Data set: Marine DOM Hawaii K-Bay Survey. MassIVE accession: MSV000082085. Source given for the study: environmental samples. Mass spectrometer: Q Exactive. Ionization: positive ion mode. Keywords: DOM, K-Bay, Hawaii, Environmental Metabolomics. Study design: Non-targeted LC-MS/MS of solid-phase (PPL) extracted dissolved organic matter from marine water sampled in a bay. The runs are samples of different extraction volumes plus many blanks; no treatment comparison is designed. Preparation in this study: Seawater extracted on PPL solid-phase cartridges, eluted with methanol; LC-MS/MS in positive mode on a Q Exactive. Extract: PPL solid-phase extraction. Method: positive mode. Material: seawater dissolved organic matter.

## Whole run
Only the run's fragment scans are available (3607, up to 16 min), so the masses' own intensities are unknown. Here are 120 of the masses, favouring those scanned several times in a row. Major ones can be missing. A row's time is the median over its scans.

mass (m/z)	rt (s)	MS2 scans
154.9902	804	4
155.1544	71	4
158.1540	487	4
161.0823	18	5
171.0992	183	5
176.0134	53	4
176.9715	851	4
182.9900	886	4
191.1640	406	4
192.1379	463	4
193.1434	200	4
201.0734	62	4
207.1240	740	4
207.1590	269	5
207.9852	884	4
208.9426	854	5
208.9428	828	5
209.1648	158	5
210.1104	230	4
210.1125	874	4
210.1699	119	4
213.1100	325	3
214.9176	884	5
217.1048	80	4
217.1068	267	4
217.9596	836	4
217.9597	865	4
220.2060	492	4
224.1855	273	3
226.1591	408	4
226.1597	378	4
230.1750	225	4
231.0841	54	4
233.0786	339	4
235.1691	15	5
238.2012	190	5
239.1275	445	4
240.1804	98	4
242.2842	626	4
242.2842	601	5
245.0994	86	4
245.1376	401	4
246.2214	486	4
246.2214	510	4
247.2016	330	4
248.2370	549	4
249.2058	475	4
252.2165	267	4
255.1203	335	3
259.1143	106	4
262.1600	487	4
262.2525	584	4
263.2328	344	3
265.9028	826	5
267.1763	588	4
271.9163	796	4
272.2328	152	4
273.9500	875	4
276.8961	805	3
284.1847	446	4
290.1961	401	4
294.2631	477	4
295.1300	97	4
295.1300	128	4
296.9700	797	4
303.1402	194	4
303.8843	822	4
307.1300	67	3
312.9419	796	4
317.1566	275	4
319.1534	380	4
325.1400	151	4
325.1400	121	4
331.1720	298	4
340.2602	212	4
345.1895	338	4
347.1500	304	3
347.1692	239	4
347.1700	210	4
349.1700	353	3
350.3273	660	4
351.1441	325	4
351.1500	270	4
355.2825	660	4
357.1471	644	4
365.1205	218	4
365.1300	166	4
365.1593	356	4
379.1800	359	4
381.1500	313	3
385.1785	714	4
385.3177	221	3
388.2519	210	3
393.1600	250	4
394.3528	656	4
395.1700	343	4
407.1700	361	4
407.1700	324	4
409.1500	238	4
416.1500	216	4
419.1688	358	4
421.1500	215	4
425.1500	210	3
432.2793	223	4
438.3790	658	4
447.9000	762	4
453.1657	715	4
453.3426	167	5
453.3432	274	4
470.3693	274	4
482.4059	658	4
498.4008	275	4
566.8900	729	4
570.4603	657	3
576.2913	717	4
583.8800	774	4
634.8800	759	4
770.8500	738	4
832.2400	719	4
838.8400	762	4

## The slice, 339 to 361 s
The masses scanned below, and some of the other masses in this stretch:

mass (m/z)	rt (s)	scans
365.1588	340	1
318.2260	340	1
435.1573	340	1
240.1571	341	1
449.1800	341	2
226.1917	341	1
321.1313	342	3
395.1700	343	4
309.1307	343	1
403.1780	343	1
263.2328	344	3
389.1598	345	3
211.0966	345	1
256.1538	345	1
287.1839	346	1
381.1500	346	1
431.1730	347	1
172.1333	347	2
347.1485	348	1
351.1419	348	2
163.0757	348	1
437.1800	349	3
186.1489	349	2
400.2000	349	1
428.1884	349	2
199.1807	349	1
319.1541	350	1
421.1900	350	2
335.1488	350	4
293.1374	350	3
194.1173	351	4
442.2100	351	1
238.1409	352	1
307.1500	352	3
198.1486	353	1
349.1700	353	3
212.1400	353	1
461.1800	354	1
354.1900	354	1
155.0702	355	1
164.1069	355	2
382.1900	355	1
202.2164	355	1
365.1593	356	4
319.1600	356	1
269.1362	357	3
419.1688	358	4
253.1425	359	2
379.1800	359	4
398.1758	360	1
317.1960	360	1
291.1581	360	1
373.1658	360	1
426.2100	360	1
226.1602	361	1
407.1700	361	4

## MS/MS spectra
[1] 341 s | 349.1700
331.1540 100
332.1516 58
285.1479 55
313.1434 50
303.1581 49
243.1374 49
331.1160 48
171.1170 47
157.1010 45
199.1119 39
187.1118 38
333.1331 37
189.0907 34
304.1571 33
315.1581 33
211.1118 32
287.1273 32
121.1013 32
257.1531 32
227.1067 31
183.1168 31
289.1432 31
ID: Low-mass fragments fit 171.1170 C13H15+, 157.1010 C12H13+, 121.1013 C9H13+. Formula: undetermined. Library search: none.

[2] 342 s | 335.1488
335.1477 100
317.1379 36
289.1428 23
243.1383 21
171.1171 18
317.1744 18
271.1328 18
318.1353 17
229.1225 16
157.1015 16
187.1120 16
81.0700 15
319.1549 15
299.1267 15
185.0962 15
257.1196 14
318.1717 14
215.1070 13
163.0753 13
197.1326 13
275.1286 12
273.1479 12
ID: The ion is C18H23O6+.
Fragment ions:
- 81.0700 = C6H9+
- 157.1015 = C12H13+
- 163.0753 = C10H11O2+
- 171.1171 = C13H15+
- 185.0962 = C13H13O+
- 187.1120 = C13H15O+
- 197.1326 = C15H17+
- 215.1070 = C14H15O2+
- 229.1225 = C15H17O2+
- 243.1383 = C16H19O2+ loss of C2H4O4
- 271.1328 = C17H19O3+ loss of CH2O2 + H2O
- 273.1479 = C17H21O3+ loss of CH2O3
- 275.1286 = C16H19O4+ loss of C2H4O2
- 289.1428 = C17H21O4+ loss of CH2O2
- 299.1267 = C18H19O4+ loss of 2 H2O
- 317.1379 = C18H21O5+ loss of H2O
- 335.1477 = precursor

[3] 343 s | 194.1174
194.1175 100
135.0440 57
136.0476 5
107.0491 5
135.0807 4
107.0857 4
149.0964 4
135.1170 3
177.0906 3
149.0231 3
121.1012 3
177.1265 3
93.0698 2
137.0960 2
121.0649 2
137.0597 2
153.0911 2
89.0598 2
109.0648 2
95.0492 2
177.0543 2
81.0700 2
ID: The ion is C11H16NO2+.
Fragment ions:
- 93.0698 = C7H9+
- 107.0491 = C7H7O+ loss of C4H9NO
- 107.0857 = C8H11+ loss of C3H5NO2
- 121.1012 = C9H13+ loss of C2H3NO2
- 135.0440 = C8H7O2+ loss of C3H9N
- 135.0807 = C9H11O+ loss of C2H5NO
- 135.1170 = C10H15+ loss of CHNO2
- 149.0964 = C10H13O+ loss of CH3NO
- 177.0906 = C11H13O2+ loss of NH3
- 194.1175 = precursor

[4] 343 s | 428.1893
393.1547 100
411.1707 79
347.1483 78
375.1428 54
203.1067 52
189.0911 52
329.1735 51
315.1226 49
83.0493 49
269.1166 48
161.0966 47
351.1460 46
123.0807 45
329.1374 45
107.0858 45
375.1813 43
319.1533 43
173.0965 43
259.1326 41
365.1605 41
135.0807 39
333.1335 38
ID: Ion formula probably C20H30NO9+. This scan alone may not settle the call.
Fragment ions:
- 83.0493 = C5H7O+
- 107.0858 = C8H11+
- 123.0807 = C8H11O+
- 135.0807 = C9H11O+
- 161.0966 = C11H13O+
- 173.0965 = C12H13O+
- 189.0911 = C12H13O2+
- 203.1067 = C13H15O2+
- 259.1326 = C16H19O3+
- 269.1166 = C17H17O3+
- 315.1226 = C18H19O5+
- 319.1533 = C18H23O5+
- 329.1374 = C19H21O5+
- 333.1335 = C18H21O6+
- 347.1483 = C19H23O6+
- 351.1460 = C18H23O7+ loss of C2H7NO2
- 365.1605 = C19H25O7+ loss of CH5NO2
- 375.1428 = C20H23O7+ loss of 2 H2O + NH3
- 393.1547 = C20H25O8+ loss of H2O + NH3

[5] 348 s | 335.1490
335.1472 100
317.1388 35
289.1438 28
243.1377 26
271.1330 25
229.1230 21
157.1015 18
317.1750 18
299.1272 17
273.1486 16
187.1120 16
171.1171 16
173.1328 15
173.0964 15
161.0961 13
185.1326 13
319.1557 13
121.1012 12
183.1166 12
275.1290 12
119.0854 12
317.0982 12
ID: The ion is C18H23O6+.
Fragment ions:
- 119.0854 = C9H11+
- 121.1012 = C9H13+
- 157.1015 = C12H13+
- 161.0961 = C11H13O+
- 171.1171 = C13H15+
- 173.0964 = C12H13O+
- 173.1328 = C13H17+
- 183.1166 = C14H15+
- 185.1326 = C14H17+
- 187.1120 = C13H15O+
- 229.1230 = C15H17O2+
- 243.1377 = C16H19O2+ loss of C2H4O4
- 271.1330 = C17H19O3+ loss of CH2O2 + H2O
- 273.1486 = C17H21O3+ loss of CH2O3
- 275.1290 = C16H19O4+ loss of C2H4O2
- 289.1438 = C17H21O4+ loss of CH2O2
- 299.1272 = C18H19O4+ loss of 2 H2O
- 317.1388 = C18H21O5+ loss of H2O
- 335.1472 = precursor

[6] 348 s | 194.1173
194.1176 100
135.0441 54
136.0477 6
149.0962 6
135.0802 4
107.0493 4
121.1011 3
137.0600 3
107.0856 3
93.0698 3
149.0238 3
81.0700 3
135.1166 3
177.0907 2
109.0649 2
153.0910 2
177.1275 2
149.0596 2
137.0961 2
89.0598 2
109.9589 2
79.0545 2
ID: The ion is C11H16NO2+.
Fragment ions:
- 81.0700 = C6H9+
- 93.0698 = C7H9+
- 107.0493 = C7H7O+ loss of C4H9NO
- 107.0856 = C8H11+ loss of C3H5NO2
- 109.0649 = C7H9O+ loss of C4H7NO
- 121.1011 = C9H13+ loss of C2H3NO2
- 135.0441 = C8H7O2+ loss of C3H9N
- 135.0802 = C9H11O+ loss of C2H5NO
- 135.1166 = C10H15+ loss of CHNO2
- 137.0600 = C8H9O2+ loss of C3H7N
- 149.0962 = C10H13O+ loss of CH3NO
- 153.0910 = C9H13O2+ loss of C2H3N
- 177.0907 = C11H13O2+ loss of NH3
- 194.1176 = precursor

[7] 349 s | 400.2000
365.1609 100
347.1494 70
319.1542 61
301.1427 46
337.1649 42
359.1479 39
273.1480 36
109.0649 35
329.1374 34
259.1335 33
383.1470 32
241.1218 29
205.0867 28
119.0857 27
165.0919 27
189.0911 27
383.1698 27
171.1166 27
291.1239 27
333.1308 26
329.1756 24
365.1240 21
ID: Low-mass fragments fit 171.1166 C13H15+, 119.0857 C9H11+. Formula: undetermined. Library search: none.

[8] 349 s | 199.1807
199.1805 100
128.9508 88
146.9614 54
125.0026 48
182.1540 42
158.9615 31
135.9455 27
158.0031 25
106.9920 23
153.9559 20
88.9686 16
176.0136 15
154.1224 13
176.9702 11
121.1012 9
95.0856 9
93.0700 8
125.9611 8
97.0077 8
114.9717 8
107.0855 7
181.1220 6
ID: Ion formula probably C11H23N2O+. This spectrum alone may not be enough to confirm it. Much of the strong signal is not assigned to this ion.

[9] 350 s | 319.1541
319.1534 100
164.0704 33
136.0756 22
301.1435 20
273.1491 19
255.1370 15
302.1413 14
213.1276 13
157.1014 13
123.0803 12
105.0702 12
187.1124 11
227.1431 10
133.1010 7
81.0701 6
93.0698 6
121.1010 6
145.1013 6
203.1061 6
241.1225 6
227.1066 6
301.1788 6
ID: The ion is C18H23O5+. Possibly formed in the source.
Fragment ions:
- 81.0701 = C6H9+
- 93.0698 = C7H9+
- 105.0702 = C8H9+
- 121.1010 = C9H13+
- 123.0803 = C8H11O+
- 133.1010 = C10H13+
- 145.1013 = C11H13+
- 157.1014 = C12H13+
- 187.1124 = C13H15O+
- 203.1061 = C13H15O2+
- 213.1276 = C15H17O+
- 227.1066 = C15H15O2+ loss of C3H8O3
- 227.1431 = C16H19O+ loss of C2H4O4
- 241.1225 = C16H17O2+ loss of C2H6O3
- 255.1370 = C17H19O2+ loss of CH2O2 + H2O
- 273.1491 = C17H21O3+ loss of CH2O2
- 301.1435 = C18H21O4+ loss of H2O
- 319.1534 = precursor

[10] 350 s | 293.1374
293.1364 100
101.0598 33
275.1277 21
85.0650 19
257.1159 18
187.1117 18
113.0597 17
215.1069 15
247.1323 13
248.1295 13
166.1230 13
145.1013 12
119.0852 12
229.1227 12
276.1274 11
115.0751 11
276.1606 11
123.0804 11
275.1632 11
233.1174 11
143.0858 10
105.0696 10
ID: The ion is C16H21O5+.
Fragment ions:
- 85.0650 = C5H9O+
- 101.0598 = C5H9O2+
- 105.0696 = C8H9+
- 113.0597 = C6H9O2+
- 115.0751 = C6H11O2+
- 119.0852 = C9H11+
- 123.0804 = C8H11O+
- 143.0858 = C11H11+
- 145.1013 = C11H13+
- 187.1117 = C13H15O+
- 215.1069 = C14H15O2+ loss of C2H6O3
- 229.1227 = C15H17O2+ loss of CH2O2 + H2O
- 233.1174 = C14H17O3+ loss of C2H4O2
- 247.1323 = C15H19O3+ loss of CH2O2
- 257.1159 = C16H17O3+ loss of 2 H2O
- 275.1277 = C16H19O4+ loss of H2O
- 293.1364 = precursor

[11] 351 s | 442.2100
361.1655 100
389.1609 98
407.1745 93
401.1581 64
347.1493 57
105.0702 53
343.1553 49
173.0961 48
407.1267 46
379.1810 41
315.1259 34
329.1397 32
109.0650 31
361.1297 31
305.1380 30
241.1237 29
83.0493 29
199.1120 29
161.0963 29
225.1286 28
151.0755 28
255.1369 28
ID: Precursor loses H2O + NH3 to 407.1745. Low-mass fragments fit 105.0702 C8H9+. Formula: undetermined. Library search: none.

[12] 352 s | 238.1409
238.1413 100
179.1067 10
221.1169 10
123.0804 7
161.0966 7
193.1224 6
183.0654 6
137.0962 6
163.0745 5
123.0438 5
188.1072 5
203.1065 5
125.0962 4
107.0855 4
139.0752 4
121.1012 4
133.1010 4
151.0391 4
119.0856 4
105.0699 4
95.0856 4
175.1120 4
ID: Likely formula C11H21NO3 ([M+Na]+, ion C11H21NNaO3+). This scan alone may not settle the call.
Fragment ions:
- 95.0856 = C7H11+
- 105.0699 = C8H9+
- 107.0855 = C8H11+
- 119.0856 = C9H11+
- 121.1012 = C9H13+
- 123.0438 = C7H7O2+
- 123.0804 = C8H11O+
- 125.0962 = C8H13O+
- 133.1010 = C10H13+
- 137.0962 = C9H13O+
- 139.0752 = C8H11O2+
- 161.0966 = C11H13O+
- 179.1067 = C11H15O2+
- 238.1413 = precursor

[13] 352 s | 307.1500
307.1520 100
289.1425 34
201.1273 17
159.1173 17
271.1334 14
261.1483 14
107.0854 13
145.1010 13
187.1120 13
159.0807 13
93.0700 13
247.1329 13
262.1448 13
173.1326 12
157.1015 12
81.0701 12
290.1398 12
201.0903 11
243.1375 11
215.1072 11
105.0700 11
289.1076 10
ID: Ion formula probably C15H24NaO5+.
Fragment ions:
- 81.0701 = C6H9+
- 93.0700 = C7H9+
- 105.0700 = C8H9+
- 107.0854 = C8H11+
- 145.1010 = C11H13+
- 157.1015 = C12H13+
- 159.0807 = C11H11O+
- 159.1173 = C12H15+
- 173.1326 = C13H17+
- 187.1120 = C13H15O+
- 201.0903 = C13H13O2+
- 201.1273 = C14H17O+
- 215.1072 = C14H15O2+
- 247.1329 = C15H19O3+
- 289.1425 = C15H22NaO4+ loss of H2O
- 307.1520 = precursor

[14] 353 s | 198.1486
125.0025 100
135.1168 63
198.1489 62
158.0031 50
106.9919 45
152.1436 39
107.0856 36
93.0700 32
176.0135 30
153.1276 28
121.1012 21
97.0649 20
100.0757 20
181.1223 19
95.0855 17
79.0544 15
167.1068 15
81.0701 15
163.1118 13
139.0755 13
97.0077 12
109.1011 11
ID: Ion formula probably C11H20NO2+.
Fragment ions:
- 79.0544 = C6H7+
- 81.0701 = C6H9+
- 93.0700 = C7H9+
- 95.0855 = C7H11+
- 97.0649 = C6H9O+
- 100.0757 = C5H10NO+ loss of C6H10O
- 107.0856 = C8H11+ loss of C3H9NO2
- 109.1011 = C8H13+ loss of C3H7NO2
- 121.1012 = C9H13+ loss of C2H7NO2
- 135.1168 = C10H15+ loss of CH5NO2
- 139.0755 = C8H11O2+ loss of C3H9N
- 152.1436 = C10H18N+ loss of CH2O2
- 153.1276 = C10H17O+ loss of CH3NO
- 163.1118 = C11H15O+ loss of H2O + NH3
- 167.1068 = C10H15O2+ loss of CH5N
- 181.1223 = C11H17O2+ loss of NH3
- 198.1489 = precursor

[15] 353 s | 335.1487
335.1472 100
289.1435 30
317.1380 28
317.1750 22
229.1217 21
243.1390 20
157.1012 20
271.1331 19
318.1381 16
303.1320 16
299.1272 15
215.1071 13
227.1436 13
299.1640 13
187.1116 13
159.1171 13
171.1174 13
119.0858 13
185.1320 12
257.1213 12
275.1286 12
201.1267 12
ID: Likely formula C18H22O6 ([M+H]+, ion C18H23O6+).
Fragment ions:
- 119.0858 = C9H11+
- 157.1012 = C12H13+
- 159.1171 = C12H15+
- 171.1174 = C13H15+
- 185.1320 = C14H17+
- 187.1116 = C13H15O+
- 201.1267 = C14H17O+
- 215.1071 = C14H15O2+
- 227.1436 = C16H19O+
- 229.1217 = C15H17O2+
- 243.1390 = C16H19O2+ loss of C2H4O4
- 271.1331 = C17H19O3+ loss of CH2O2 + H2O
- 275.1286 = C16H19O4+ loss of C2H4O2
- 289.1435 = C17H21O4+ loss of CH2O2
- 299.1272 = C18H19O4+ loss of 2 H2O
- 317.1380 = C18H21O5+ loss of H2O
- 335.1472 = precursor

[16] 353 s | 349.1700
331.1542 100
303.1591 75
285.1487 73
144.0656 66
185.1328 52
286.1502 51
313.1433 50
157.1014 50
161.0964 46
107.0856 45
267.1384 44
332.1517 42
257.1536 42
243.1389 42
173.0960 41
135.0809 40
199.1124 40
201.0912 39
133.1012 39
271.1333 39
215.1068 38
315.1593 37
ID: Low-mass fragments fit 157.1014 C12H13+, 144.0656 C6H10NO3+, 135.0809 C9H11O+, 133.1012 C10H13+, 107.0856 C8H11+. Formula: undetermined. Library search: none.

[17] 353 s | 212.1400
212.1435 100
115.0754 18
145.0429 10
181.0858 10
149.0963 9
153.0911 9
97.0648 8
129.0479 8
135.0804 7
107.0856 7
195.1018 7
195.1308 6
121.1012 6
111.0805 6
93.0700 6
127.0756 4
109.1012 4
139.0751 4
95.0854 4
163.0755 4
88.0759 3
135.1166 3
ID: Low-mass fragments fit 135.1166 C10H15+, 121.1012 C9H13+, 109.1012 C8H13+, 107.0856 C8H11+, 95.0854 C7H11+, 93.0700 C7H9+, 88.0759 C4H10NO+. Formula: undetermined. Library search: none.

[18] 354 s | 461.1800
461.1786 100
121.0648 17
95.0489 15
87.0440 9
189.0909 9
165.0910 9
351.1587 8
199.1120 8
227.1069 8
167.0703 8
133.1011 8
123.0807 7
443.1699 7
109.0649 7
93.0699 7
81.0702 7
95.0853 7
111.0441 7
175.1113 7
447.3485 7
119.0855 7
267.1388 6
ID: Ion formula probably C24H29O9+.
Fragment ions:
- 81.0702 = C6H9+
- 87.0440 = C4H7O2+
- 93.0699 = C7H9+
- 95.0489 = C6H7O+
- 95.0853 = C7H11+
- 109.0649 = C7H9O+
- 111.0441 = C6H7O2+
- 119.0855 = C9H11+
- 121.0648 = C8H9O+
- 123.0807 = C8H11O+
- 133.1011 = C10H13+
- 165.0910 = C10H13O2+
- 167.0703 = C9H11O3+
- 175.1113 = C12H15O+
- 189.0909 = C12H13O2+
- 199.1120 = C14H15O+
- 227.1069 = C15H15O2+
- 267.1388 = C18H19O2+
- 351.1587 = C22H23O4+
- 443.1699 = C24H27O8+ loss of H2O
- 461.1786 = precursor

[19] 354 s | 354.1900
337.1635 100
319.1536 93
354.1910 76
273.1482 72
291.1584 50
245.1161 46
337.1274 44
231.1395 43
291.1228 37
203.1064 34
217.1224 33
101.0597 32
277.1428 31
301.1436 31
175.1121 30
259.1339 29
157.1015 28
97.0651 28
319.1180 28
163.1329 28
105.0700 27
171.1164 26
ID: Likely formula C18H24O6 ([M+NH4]+, ion C18H28NO6+).
Fragment ions:
- 97.0651 = C6H9O+
- 101.0597 = C5H9O2+
- 105.0700 = C8H9+
- 157.1015 = C12H13+
- 163.1329 = C8H19O3+
- 171.1164 = C13H15+
- 175.1121 = C12H15O+
- 203.1064 = C13H15O2+
- 217.1224 = C14H17O2+
- 231.1395 = C15H19O2+
- 245.1161 = C15H17O3+
- 259.1339 = C16H19O3+
- 273.1482 = C17H21O3+
- 277.1428 = C16H21O4+ loss of C2H7NO2
- 291.1228 = C16H19O5+
- 291.1584 = C17H23O4+ loss of CH5NO2
- 301.1436 = C18H21O4+ loss of 2 H2O + NH3
- 319.1536 = C18H23O5+ loss of H2O + NH3
- 337.1635 = C18H25O6+ loss of NH3
- 354.1910 = precursor

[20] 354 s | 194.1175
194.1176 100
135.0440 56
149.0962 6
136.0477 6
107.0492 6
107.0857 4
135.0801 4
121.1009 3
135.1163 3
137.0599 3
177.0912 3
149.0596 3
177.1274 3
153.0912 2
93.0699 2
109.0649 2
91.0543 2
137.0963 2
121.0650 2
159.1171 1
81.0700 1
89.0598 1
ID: The ion is C11H16NO2+.
Fragment ions:
- 93.0699 = C7H9+
- 107.0492 = C7H7O+ loss of C4H9NO
- 107.0857 = C8H11+ loss of C3H5NO2
- 121.1009 = C9H13+ loss of C2H3NO2
- 135.0440 = C8H7O2+ loss of C3H9N
- 135.0801 = C9H11O+ loss of C2H5NO
- 135.1163 = C10H15+ loss of CHNO2
- 137.0599 = C8H9O2+ loss of C3H7N
- 149.0596 = C9H9O2+ loss of C2H7N
- 149.0962 = C10H13O+ loss of CH3NO
- 153.0912 = C9H13O2+ loss of C2H3N
- 177.0912 = C11H13O2+ loss of NH3
- 194.1176 = precursor

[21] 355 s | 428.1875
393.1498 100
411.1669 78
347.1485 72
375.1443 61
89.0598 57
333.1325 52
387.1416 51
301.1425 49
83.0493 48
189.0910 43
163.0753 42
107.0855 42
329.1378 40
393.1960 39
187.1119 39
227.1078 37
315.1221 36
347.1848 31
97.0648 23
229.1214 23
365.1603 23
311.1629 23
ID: Precursor loses H2O + NH3 to 393.1498. Low-mass fragments fit 107.0855 C8H11+, 89.0598 C4H9O2+. Commonly read as 89.0598 (polyethylene glycol unit), though other structures fit. Formula: undetermined. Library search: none.

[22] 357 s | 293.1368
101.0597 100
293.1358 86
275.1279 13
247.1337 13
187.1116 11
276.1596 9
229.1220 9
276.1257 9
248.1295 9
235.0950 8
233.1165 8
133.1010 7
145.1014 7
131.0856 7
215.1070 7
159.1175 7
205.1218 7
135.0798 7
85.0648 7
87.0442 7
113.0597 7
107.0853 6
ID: Precursor loses H2O to 275.1279. Ranked ion formulas (unconfirmed): C16H21O5+ 0.81. Top candidate: [M+H]+ of C16H20O5. Assuming C16H21O5+: peaks explained: 275.1279 C16H19O4+, 247.1337 C15H19O3+, 235.0950 C13H15O4+, 233.1165 C14H17O3+, 229.1220 C15H17O2+, 215.1070 C14H15O2+, 205.1218 C13H17O2+, 187.1116 C13H15O+, 159.1175 C12H15+, 145.1014 C11H13+, 135.0798 C9H11O+, 133.1010 C10H13+, 131.0856 C10H11+, 113.0597 C6H9O2+, 107.0853 C8H11+, 101.0597 C5H9O2+, 87.0442 C4H7O2+, 85.0648 C5H9O+. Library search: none.

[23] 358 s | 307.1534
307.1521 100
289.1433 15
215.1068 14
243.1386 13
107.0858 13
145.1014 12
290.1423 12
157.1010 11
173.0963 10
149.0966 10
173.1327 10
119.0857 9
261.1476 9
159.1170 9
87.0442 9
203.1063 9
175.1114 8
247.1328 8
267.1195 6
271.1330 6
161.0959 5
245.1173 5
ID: The ion is C17H23O5+.
Fragment ions:
- 87.0442 = C4H7O2+
- 107.0858 = C8H11+
- 119.0857 = C9H11+
- 145.1014 = C11H13+
- 149.0966 = C10H13O+
- 157.1010 = C12H13+
- 159.1170 = C12H15+
- 161.0959 = C11H13O+
- 173.0963 = C12H13O+
- 173.1327 = C13H17+
- 175.1114 = C12H15O+
- 203.1063 = C13H15O2+
- 215.1068 = C14H15O2+ loss of C3H8O3
- 243.1386 = C16H19O2+ loss of CH2O2 + H2O
- 245.1173 = C15H17O3+ loss of C2H6O2
- 247.1328 = C15H19O3+ loss of C2H4O2
- 261.1476 = C16H21O3+ loss of CH2O2
- 271.1330 = C17H19O3+ loss of 2 H2O
- 289.1433 = C17H21O4+ loss of H2O
- 307.1521 = precursor

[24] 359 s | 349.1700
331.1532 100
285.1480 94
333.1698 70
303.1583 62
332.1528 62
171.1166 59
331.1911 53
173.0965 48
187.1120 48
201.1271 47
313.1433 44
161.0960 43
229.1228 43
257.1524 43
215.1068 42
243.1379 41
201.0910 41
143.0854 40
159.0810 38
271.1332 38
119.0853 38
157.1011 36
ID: Low-mass fragments fit 171.1166 C13H15+, 157.1011 C12H13+, 143.0854 C11H11+, 119.0853 C9H11+. Formula: undetermined. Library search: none.

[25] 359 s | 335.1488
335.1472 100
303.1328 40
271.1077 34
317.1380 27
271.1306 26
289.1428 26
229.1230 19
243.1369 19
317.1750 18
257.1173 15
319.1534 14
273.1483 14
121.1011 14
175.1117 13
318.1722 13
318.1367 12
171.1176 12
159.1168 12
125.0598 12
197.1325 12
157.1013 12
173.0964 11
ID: Likely formula C18H22O6 ([M+H]+, ion C18H23O6+).
Fragment ions:
- 121.1011 = C9H13+
- 125.0598 = C7H9O2+
- 157.1013 = C12H13+
- 159.1168 = C12H15+
- 171.1176 = C13H15+
- 173.0964 = C12H13O+
- 175.1117 = C12H15O+
- 197.1325 = C15H17+
- 229.1230 = C15H17O2+
- 243.1369 = C16H19O2+ loss of C2H4O4
- 257.1173 = C16H17O3+ loss of C2H6O3
- 273.1483 = C17H21O3+ loss of CH2O3
- 289.1428 = C17H21O4+ loss of CH2O2
- 317.1380 = C18H21O5+ loss of H2O
- 335.1472 = precursor

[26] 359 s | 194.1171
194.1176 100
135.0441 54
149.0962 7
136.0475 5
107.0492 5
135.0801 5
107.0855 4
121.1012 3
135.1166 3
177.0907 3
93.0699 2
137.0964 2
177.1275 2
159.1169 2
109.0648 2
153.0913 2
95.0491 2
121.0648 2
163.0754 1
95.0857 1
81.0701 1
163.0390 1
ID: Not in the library, but it fragments like Dimoxamine (CCC(N)Cc1cc(OC)c(C)cc1OC) offset by -30.0470 = -C2H6. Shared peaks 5, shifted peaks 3. So [M+H]+ of C11H15NO2. Treat the relationship as a lead only.
Fragment ions:
- 107.0492 = C7H7O+ loss of C4H9NO
- 107.0855 = C8H11+ loss of C3H5NO2
- 135.0441 = C8H7O2+ loss of C3H9N
- 135.0801 = C9H11O+ loss of C2H5NO
- 137.0964 = C9H13O+ loss of C2H3NO
- 153.0913 = C9H13O2+ loss of C2H3N
- 177.0907 = C11H13O2+ loss of NH3
- 194.1176 = precursor

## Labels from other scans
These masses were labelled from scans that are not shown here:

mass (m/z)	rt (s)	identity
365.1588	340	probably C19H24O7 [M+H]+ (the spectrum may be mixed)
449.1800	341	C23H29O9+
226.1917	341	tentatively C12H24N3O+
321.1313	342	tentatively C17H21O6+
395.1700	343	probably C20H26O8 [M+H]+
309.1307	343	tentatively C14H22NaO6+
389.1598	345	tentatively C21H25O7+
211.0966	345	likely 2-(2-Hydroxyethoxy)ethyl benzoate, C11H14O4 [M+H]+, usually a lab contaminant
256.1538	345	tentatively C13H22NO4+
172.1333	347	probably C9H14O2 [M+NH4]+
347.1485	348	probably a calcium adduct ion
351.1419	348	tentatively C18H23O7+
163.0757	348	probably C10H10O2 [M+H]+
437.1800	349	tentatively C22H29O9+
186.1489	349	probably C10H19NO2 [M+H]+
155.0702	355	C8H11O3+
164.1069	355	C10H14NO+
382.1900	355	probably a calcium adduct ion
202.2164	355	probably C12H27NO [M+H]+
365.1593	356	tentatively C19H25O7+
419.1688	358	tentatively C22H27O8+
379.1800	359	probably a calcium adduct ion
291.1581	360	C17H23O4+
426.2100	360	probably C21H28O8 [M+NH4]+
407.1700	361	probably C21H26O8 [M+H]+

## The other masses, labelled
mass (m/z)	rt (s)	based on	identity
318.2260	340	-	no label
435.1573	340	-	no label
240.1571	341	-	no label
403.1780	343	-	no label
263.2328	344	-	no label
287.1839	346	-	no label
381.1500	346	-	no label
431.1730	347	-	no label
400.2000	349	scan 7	no label
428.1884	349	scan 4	tentatively C20H30NO9+
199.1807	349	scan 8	tentatively C11H23N2O+ (the spectrum may be mixed)
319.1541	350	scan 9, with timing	probably [M+H-H2O]+ of the molecule that gives 354.1900 (C18H24O6)
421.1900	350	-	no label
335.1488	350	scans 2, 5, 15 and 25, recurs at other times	probably C18H22O6 [M+H]+ (perhaps background, or a peak's tail)
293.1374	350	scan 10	C16H21O5+
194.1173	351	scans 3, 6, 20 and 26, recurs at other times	probably C11H15NO2 [M+H]+ (perhaps background, or a peak's tail)
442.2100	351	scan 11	no label
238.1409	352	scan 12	probably C11H21NO3 [M+Na]+
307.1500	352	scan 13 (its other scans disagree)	tentatively C15H24NaO5+
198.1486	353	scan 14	tentatively C11H20NO2+
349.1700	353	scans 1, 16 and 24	no label
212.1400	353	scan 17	no label
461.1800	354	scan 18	tentatively C24H29O9+
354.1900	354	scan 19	probably C18H24O6 [M+NH4]+
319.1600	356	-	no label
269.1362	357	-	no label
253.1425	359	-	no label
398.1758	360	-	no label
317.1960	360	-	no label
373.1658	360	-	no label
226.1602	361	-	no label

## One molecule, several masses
- At 354 s, 2 masses probably come from one molecule, C18H24O6: 354.1900 [M+NH4]+ and 319.1541 [M+H-H2O]+.